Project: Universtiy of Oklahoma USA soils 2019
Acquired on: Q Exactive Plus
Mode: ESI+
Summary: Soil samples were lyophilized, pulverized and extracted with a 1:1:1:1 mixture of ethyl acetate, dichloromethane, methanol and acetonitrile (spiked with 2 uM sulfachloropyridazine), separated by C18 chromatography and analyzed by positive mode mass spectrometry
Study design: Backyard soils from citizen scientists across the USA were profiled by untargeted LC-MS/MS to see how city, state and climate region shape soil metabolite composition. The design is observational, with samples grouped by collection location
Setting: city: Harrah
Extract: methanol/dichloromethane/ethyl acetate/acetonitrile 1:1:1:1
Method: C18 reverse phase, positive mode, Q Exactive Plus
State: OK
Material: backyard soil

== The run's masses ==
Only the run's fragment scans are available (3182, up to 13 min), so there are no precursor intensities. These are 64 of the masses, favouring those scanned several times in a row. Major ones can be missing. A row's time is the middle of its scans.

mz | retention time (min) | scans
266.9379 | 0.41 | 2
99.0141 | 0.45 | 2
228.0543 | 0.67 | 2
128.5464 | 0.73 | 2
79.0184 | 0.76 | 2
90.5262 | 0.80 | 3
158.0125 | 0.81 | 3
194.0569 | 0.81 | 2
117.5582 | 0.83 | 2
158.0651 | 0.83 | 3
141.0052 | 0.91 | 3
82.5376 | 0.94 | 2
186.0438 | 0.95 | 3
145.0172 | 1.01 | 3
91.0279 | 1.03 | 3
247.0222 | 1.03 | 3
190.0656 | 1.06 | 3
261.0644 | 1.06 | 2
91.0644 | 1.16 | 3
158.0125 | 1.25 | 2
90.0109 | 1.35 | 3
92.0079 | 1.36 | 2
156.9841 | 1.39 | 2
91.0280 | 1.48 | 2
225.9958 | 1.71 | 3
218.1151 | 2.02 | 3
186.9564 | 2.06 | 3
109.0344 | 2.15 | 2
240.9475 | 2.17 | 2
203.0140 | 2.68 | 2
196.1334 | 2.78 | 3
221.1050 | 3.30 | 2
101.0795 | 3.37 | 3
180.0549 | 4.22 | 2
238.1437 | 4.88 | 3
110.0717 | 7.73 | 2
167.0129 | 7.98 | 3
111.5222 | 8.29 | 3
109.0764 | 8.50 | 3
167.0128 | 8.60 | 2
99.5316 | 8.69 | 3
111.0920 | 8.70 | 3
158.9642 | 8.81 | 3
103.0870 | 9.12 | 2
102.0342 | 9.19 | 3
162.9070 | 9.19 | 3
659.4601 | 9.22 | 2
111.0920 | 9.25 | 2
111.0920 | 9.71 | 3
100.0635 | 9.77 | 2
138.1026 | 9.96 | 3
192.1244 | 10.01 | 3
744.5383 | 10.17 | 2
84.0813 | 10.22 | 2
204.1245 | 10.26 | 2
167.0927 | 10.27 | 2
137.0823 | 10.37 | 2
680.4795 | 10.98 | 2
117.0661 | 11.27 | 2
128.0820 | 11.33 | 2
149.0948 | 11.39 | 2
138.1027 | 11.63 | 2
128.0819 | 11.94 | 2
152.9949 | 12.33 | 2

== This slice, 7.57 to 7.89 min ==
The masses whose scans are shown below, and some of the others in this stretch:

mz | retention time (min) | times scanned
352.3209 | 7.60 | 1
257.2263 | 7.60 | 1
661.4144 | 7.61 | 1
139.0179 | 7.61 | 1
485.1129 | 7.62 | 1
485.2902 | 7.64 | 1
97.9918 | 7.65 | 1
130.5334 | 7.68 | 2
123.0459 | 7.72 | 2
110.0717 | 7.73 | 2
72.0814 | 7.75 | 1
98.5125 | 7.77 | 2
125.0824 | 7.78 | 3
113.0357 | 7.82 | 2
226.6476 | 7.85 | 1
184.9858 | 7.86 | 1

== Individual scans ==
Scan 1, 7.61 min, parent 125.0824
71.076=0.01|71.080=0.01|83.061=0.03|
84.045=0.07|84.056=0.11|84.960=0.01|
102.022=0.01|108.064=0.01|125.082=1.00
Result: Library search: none. No confident formula. Fragments with one fitting formula: 84.045 C4H6NO+, 83.061 C4H7N2+. Commonly read as 84.045 (glutamate or glutamine fragment), though other structures fit.

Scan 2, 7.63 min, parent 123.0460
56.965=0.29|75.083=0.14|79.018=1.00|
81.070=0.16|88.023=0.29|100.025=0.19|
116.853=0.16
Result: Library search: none. No confident formula. Fragments with one fitting formula: 79.018 C5H3O+.

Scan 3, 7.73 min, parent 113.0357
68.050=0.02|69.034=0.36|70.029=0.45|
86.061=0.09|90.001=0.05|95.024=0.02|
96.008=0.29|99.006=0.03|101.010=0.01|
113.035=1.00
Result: [M+H]+ of C4H4N2O2; best candidate, uncertain: Uracil, O=c1cc[nH]c(=O)[nH]1. Estimated probability 0.52.
Chance of each structure for C4H4N2O2 [M+H]+: Uracil, O=c1cc[nH]c(=O)[nH]1, p=0.52; other, p=0.48
Assigned peaks: 70.029: C3H4NO+; 95.024: C4H3N2O+; 96.008: C4H2NO2+; 113.035: precursor

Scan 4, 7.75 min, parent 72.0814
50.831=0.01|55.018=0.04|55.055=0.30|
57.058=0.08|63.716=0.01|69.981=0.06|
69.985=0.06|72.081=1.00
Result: Best ion formula, uncertain: C4H10N+. Estimated probability 0.72.
Assigned peaks: 55.055: C4H7+; 72.081: precursor

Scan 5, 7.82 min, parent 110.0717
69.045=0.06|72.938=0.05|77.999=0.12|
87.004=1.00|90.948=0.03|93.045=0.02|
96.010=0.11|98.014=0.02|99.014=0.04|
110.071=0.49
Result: C5H8N3+; most likely C5H7N3 as [M+H]+. No structure assigned. Some main peaks are unassigned, so the spectrum may be mixed.

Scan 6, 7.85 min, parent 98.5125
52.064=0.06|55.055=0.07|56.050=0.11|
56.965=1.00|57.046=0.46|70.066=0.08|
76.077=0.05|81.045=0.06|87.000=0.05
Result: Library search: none. No confident formula.

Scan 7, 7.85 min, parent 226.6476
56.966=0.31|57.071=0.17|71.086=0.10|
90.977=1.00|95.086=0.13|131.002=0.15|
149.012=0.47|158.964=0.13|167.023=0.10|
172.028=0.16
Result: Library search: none. No confident formula.

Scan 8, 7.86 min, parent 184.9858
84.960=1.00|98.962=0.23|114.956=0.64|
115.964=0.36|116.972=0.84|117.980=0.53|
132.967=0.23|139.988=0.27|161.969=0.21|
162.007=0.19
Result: Reads as inorganic or metal-containing ion. Estimated probability 0.80.

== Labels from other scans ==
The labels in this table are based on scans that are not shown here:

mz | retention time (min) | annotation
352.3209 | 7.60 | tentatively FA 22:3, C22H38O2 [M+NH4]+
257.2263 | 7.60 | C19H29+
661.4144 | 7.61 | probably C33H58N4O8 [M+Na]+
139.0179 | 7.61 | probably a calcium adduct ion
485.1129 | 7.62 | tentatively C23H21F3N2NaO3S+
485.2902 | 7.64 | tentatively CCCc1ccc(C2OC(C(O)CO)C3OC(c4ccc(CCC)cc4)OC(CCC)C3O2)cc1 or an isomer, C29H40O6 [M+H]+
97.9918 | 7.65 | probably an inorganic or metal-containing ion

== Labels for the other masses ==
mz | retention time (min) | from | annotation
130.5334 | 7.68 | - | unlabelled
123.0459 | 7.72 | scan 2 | unlabelled
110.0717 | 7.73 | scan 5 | probably C5H7N3 [M+H]+ (the spectrum may be mixed)
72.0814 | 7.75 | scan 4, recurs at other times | tentatively C4H10N+ (perhaps background, or a peak's tail)
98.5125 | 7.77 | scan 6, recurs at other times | unlabelled (perhaps background, or a peak's tail)
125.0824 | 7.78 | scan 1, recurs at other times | unlabelled (perhaps background, or a peak's tail)
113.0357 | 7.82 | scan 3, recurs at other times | tentatively Uracil, C4H4N2O2 [M+H]+ (perhaps background, or a peak's tail)
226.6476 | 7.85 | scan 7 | unlabelled
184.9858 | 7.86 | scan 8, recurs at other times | probably an inorganic or metal-containing ion (perhaps background, or a peak's tail)